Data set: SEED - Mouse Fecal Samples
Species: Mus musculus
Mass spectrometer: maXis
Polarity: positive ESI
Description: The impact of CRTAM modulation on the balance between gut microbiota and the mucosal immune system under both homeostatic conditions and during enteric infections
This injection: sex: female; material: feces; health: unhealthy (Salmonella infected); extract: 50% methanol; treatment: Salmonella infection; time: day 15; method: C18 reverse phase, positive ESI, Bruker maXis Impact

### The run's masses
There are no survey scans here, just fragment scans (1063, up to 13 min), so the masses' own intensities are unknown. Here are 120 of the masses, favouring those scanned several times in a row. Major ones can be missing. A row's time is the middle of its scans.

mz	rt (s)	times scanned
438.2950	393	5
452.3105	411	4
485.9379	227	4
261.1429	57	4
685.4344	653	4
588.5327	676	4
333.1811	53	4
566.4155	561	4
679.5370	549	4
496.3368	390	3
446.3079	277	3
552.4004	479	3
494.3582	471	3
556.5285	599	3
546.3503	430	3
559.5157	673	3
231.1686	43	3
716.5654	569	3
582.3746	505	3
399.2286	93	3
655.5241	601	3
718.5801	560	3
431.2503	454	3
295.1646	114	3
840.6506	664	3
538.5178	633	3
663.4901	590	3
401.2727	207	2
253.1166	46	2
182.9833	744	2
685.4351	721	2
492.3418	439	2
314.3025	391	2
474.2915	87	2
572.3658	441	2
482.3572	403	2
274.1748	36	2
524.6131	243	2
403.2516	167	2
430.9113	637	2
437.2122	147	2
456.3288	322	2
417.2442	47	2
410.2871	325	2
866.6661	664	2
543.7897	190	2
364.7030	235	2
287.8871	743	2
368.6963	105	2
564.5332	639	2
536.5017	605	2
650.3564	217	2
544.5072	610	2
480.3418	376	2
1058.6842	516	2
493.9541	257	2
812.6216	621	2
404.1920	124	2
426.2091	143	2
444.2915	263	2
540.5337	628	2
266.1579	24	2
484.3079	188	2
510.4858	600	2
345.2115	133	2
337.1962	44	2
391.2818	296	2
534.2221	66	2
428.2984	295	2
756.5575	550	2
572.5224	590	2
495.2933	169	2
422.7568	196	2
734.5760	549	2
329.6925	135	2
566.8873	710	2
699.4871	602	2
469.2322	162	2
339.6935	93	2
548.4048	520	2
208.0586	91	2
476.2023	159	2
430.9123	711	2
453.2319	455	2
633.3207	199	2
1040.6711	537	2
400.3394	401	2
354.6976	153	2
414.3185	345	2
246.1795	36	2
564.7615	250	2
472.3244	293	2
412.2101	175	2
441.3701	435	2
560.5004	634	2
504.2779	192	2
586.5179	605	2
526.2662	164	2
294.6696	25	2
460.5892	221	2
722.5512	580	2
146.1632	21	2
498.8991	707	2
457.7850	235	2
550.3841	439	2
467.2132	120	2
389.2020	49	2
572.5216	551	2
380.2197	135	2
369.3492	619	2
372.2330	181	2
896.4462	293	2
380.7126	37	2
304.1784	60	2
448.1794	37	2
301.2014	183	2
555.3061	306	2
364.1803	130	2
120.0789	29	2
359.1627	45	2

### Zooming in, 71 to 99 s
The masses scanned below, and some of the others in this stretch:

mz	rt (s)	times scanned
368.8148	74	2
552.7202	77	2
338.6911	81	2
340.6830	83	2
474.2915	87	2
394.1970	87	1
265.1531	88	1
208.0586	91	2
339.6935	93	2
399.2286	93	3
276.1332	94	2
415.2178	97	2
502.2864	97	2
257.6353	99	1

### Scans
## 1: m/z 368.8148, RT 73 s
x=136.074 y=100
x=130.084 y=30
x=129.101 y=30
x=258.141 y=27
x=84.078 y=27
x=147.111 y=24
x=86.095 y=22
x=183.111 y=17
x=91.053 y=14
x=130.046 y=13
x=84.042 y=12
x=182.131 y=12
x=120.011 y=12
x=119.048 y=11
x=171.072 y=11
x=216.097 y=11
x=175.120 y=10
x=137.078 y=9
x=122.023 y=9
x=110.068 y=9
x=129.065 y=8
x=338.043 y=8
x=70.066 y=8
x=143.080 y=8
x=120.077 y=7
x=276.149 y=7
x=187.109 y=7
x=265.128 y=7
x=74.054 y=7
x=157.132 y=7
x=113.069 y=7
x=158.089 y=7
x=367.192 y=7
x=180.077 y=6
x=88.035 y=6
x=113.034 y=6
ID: By mass alone: 86.095 C5H12N+, 70.066 C4H8N+. Formula: undetermined. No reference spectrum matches.

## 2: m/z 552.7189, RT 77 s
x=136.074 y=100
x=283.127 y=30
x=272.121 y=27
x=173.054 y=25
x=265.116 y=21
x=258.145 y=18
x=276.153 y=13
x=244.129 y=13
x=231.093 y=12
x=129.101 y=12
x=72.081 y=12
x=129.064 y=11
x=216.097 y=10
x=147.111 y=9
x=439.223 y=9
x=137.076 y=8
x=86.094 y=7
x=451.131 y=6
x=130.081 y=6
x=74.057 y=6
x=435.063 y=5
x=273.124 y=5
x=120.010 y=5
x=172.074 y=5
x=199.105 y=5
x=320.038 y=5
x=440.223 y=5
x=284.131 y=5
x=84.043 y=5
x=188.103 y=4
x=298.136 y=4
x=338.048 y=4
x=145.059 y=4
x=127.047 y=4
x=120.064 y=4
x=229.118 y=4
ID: By mass alone: 86.094 C5H12N+, 72.081 C4H10N+. Formula: undetermined. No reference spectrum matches.

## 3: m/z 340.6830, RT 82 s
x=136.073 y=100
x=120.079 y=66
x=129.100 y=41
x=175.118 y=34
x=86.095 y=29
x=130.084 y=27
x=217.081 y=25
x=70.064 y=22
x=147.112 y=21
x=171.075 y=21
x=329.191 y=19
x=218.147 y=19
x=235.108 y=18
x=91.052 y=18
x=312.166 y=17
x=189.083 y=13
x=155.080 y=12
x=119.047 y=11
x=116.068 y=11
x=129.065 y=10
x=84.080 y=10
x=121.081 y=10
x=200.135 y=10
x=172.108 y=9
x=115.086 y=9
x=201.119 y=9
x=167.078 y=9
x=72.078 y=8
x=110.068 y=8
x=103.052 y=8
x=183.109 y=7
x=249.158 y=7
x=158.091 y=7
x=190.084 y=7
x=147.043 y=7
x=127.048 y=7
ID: By mass alone: 115.086 C5H11N2O+, 86.095 C5H12N+, 84.080 C5H10N+, 70.064 C4H8N+. Formula: undetermined. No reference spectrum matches.

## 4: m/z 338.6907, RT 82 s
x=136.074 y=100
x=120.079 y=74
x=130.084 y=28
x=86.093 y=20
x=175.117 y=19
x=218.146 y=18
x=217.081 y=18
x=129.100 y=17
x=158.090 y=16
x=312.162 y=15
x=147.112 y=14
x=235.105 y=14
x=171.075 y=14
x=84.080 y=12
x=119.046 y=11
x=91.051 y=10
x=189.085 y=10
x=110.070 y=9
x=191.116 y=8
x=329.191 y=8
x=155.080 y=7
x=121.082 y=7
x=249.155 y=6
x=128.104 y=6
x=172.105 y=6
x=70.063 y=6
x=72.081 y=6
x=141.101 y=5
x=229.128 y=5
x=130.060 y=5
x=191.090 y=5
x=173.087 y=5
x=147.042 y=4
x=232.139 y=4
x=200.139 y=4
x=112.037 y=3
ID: By mass alone: 84.080 C5H10N+, 72.081 C4H10N+, 70.063 C4H8N+. Formula: undetermined. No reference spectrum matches.

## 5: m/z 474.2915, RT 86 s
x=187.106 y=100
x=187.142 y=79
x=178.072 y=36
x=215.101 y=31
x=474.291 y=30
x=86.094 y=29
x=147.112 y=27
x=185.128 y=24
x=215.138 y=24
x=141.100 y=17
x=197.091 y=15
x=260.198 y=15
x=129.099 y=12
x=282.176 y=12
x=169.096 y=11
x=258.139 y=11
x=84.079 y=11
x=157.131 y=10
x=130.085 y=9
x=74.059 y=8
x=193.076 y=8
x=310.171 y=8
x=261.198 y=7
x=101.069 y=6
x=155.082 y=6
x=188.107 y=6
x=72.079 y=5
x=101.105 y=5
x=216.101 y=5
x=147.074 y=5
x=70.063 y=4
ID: By mass alone: 101.105 C5H13N2+, 101.069 C4H9N2O+, 86.094 C5H12N+, 84.079 C5H10N+, 74.059 C3H8NO+, 72.079 C4H10N+. Formula: undetermined. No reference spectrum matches.

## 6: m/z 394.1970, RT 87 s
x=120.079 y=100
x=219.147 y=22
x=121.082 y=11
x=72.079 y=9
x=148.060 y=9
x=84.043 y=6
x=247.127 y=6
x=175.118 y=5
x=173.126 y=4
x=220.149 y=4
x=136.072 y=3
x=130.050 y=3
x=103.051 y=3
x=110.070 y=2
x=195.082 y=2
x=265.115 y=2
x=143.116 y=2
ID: Likely formula C19H27N3O6 ([M+H]+, ion C19H28N3O6+).
Structure candidates for C19H27N3O6 [M+H]+, most likely first:
Phe-Val-Glu, CC(C)C(NC(=O)C(N)Cc1ccccc1)C(=O)NC(CCC(=O)O)C(=O)O (23%)
Val-Phe-Glu, CC(C)C(N)C(=O)NC(Cc1ccccc1)C(=O)NC(CCC(=O)O)C(=O)O (5%)
not listed (72%)
Peaks:
247.127 C10H19N2O5+
219.147 C13H19N2O+
173.126 C8H17N2O2+
148.060 C5H10NO4+
84.043 C4H6NO+
72.079 C4H10N+

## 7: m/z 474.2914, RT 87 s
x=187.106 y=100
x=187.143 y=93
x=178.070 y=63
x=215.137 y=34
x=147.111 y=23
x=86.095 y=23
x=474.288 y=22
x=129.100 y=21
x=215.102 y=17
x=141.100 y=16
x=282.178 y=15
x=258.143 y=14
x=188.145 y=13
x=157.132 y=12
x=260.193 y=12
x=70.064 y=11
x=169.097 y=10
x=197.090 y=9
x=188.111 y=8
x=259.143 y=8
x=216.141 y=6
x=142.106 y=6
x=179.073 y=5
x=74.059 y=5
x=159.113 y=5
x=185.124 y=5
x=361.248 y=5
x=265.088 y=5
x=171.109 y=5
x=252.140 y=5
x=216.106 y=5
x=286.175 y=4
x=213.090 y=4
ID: By mass alone: 86.095 C5H12N+, 74.059 C3H8NO+, 70.064 C4H8N+. Tentative formulas, best first: C26H40N3O5+, score 0.11. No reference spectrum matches.

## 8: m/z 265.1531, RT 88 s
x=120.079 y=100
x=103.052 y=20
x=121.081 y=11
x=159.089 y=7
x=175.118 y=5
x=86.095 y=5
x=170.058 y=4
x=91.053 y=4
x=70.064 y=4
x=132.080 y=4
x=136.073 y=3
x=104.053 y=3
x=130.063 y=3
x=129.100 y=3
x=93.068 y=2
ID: Likely Phenylalanylvaline, CC(C)C(NC(=O)C(N)Cc1ccccc1)C(=O)O or a close isomer (C14H20N2O3, [M+H]+). Likely class: Carboxylic acids and derivatives.
Peaks:
170.058 C11H8NO+
103.052 C8H7+
91.053 C7H7+
86.095 C5H12N+

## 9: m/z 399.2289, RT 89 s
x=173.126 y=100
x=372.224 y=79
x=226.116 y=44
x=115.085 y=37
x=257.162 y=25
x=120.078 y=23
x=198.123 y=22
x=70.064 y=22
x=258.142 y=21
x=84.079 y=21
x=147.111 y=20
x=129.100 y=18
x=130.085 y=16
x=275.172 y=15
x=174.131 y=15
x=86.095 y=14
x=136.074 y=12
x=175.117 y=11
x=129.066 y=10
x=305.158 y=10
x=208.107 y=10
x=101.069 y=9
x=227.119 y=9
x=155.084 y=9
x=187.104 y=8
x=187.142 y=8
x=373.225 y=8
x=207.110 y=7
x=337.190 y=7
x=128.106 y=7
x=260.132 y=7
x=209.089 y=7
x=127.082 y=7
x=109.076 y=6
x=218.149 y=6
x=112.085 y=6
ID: By mass alone: 115.085 C5H11N2O+, 109.076 C6H9N2+, 101.069 C4H9N2O+, 86.095 C5H12N+, 84.079 C5H10N+, 70.064 C4H8N+. Formula: undetermined. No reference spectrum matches.

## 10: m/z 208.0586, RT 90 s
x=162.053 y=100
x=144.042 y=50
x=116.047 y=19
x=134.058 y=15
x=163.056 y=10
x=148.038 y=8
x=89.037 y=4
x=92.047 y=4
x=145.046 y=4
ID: Likely formula C10H9NO4 ([M+H]+, ion C10H10NO4+). Likely class: Indoles and derivatives.
Structure candidates for C10H9NO4 [M+H]+, most likely first:
2-(7-hydroxy-2-oxo-1,3-dihydroindol-3-yl)acetic acid, O=C(O)CC1C(=O)Nc2c(O)cccc21 (14%)
2-(6-hydroxy-2-oxo-1,3-dihydroindol-3-yl)acetic acid, O=C(O)CC1C(=O)Nc2cc(O)ccc21 (5%)
2-(5-hydroxy-2-oxo-1,3-dihydroindol-3-yl)acetic acid, O=C(O)CC1C(=O)Nc2ccc(O)cc21 (in silico) (3%)
not listed (78%)
Peaks:
162.053 C9H8NO2+ loss of CH2O2
148.038 C8H6NO2+ loss of C2H4O2
144.042 C9H6NO+ loss of CH2O2 + H2O
134.058 C8H8NO+ loss of C2H2O3
116.047 C8H6N+ loss of C2H4O4
89.037 C7H5+

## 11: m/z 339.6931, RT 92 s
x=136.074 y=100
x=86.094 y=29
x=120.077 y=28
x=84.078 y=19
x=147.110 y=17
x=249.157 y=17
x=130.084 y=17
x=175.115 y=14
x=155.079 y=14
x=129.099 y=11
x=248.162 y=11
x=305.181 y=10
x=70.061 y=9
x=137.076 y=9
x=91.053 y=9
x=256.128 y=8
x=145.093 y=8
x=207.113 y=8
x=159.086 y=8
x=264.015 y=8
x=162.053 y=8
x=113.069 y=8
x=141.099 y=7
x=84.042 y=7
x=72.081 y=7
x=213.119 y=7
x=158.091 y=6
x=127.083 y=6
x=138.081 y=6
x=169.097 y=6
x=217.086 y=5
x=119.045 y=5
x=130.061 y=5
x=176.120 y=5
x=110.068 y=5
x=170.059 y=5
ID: By mass alone: 86.094 C5H12N+, 72.081 C4H10N+. Formula: undetermined. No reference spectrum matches.

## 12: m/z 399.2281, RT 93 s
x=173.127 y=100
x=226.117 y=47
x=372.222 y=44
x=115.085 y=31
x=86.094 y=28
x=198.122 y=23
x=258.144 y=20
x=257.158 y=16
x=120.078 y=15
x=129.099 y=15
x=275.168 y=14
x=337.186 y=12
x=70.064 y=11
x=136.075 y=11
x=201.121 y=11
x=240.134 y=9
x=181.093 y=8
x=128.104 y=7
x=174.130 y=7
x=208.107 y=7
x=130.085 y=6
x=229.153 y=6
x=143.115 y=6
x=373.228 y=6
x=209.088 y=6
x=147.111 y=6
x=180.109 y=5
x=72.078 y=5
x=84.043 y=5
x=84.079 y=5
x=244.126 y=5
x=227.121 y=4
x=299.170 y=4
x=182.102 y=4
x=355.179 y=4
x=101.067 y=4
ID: By mass alone: 115.085 C5H11N2O+, 86.094 C5H12N+, 70.064 C4H8N+. Formula: undetermined. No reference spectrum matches.

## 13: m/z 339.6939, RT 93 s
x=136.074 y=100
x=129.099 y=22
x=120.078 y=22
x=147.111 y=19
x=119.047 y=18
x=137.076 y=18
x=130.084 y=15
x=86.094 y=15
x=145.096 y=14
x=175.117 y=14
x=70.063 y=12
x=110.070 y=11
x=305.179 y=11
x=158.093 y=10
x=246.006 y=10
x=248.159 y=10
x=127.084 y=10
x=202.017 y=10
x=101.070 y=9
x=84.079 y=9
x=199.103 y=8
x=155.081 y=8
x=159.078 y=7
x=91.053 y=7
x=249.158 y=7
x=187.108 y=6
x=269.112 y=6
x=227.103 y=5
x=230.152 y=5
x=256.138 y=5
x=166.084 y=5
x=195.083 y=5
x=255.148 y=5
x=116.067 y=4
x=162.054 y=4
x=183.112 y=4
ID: By mass alone: 101.070 C4H9N2O+, 86.094 C5H12N+, 84.079 C5H10N+. Formula: undetermined. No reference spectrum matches.

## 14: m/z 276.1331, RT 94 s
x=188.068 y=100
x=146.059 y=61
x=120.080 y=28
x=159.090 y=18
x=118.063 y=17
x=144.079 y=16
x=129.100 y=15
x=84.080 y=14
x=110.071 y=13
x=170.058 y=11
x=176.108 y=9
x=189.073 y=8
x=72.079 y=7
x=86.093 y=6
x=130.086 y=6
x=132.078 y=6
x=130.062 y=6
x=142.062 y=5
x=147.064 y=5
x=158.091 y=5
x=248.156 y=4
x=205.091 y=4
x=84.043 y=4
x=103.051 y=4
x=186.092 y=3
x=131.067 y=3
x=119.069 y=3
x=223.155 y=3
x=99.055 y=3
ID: Tentatively Alanyl-tryptophan, CC(N)C(=O)NC(Cc1c[nH]c2ccccc12)C(=O)O or a related isomer (C14H17N3O3, [M+H]+). A better scan would help confirm this.
Peaks:
188.068 C11H10NO2+ loss of C3H8N2O
170.058 C11H8NO+
159.090 C10H11N2+
158.091 C6H12N3O2+
146.059 C9H8NO+
144.079 C10H10N+
132.078 C9H10N+
130.086 C6H12NO2+
118.063 C8H8N+
110.071 C5H8N3+
84.080 C5H10N+
72.079 C4H10N+

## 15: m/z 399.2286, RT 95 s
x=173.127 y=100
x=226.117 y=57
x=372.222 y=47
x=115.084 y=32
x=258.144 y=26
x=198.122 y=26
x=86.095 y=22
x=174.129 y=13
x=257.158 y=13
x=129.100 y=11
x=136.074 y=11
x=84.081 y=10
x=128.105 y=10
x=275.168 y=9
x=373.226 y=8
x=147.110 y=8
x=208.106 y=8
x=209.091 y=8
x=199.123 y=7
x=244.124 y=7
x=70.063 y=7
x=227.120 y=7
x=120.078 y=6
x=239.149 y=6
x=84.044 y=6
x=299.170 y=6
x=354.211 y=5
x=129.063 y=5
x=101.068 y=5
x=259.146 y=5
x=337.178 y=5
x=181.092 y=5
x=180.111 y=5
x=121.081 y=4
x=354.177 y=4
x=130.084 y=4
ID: By mass alone: 147.110 C6H15N2O2+, 115.084 C5H11N2O+, 101.068 C4H9N2O+, 86.095 C5H12N+, 84.081 C5H10N+, 70.063 C4H8N+. Formula: undetermined. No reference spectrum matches.

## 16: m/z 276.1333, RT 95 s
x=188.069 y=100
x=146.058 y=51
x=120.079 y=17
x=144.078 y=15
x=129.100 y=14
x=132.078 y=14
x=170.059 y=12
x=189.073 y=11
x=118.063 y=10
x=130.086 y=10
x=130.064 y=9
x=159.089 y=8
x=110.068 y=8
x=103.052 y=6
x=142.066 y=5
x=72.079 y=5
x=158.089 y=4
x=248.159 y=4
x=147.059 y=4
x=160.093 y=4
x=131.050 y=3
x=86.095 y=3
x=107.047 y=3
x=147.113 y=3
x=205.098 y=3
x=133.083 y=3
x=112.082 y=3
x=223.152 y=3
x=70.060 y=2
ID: Tentatively Alanyl-tryptophan, CC(N)C(=O)NC(Cc1c[nH]c2ccccc12)C(=O)O or a related isomer (C14H17N3O3, [M+H]+). Likely class: Carboxylic acids and derivatives.
Peaks:
188.069 C11H10NO2+ loss of C3H8N2O
170.059 C11H8NO+
159.089 C10H11N2+
158.089 C6H12N3O2+
146.058 C9H8NO+
144.078 C10H10N+
132.078 C9H10N+
130.086 C6H12NO2+
130.064 C9H8N+
118.063 C8H8N+
103.052 C8H7+
72.079 C4H10N+

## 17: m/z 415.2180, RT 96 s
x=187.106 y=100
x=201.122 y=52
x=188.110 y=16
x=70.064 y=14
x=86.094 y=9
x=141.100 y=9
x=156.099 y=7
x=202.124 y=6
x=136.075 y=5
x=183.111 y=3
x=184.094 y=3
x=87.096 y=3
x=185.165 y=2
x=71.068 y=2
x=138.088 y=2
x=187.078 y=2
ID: Likely formula C18H30N4O7 ([M+H]+, ion C18H31N4O7+).
Structure candidates for C18H30N4O7 [M+H]+, most likely first:
CCC(C)C(NC(=O)C(N)CC(=O)O)C(=O)N1CCCC1C(=O)NC(C)C(=O)O (in silico) (8%)
CC(C)CC(NC(=O)C(N)CC(=O)O)C(=O)N1CCCC1C(=O)NC(C)C(=O)O (in silico) (4%)
not listed (88%)
Peaks:
201.122 C9H17N2O3+
187.106 C8H15N2O3+
141.100 C7H13N2O+
86.094 C5H12N+
70.064 C4H8N+

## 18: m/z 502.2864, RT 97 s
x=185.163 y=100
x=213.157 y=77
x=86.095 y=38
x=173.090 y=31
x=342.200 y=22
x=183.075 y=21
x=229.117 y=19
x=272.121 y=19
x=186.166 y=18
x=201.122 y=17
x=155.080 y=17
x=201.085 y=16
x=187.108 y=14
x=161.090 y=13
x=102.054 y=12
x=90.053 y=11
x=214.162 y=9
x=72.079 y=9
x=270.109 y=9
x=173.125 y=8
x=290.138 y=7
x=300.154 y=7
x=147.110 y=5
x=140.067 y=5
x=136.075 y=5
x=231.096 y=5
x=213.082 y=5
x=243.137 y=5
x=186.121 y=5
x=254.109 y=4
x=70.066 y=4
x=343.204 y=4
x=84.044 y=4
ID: Likely formula C22H39N5O8 ([M+H]+, ion C22H40N5O8+).
Peaks:
300.154 C13H22N3O5+
270.109 C16H16NO3+
243.137 C16H19O2+
231.096 C9H15N2O5+
229.117 C10H17N2O4+
213.157 C11H21N2O2+
213.082 C4H13N4O6+
201.122 C9H17N2O3+
201.085 C8H13N2O4+
186.121 C8H16N3O2+
185.163 C10H21N2O+
183.075 C8H11N2O3+
173.090 C7H13N2O3+
161.090 C6H13N2O3+
155.080 C7H11N2O2+
102.054 C4H8NO2+
86.095 C5H12N+
72.079 C4H10N+
70.066 C4H8N+

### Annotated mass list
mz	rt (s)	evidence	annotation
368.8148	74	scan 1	no label
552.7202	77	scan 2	no label
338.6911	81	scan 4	no label
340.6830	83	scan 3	no label
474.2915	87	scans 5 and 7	no label
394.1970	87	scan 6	probably C19H27N3O6 [M+H]+
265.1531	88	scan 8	likely Phenylalanylvaline or an isomer, C14H20N2O3 [M+H]+
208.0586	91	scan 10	probably C10H9NO4 [M+H]+
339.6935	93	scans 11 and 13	no label
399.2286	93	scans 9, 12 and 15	no label
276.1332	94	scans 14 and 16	tentatively Alanyl-tryptophan or an isomer, C14H17N3O3 [M+H]+
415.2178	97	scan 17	probably C18H30N4O7 [M+H]+
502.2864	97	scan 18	probably C22H39N5O8 [M+H]+
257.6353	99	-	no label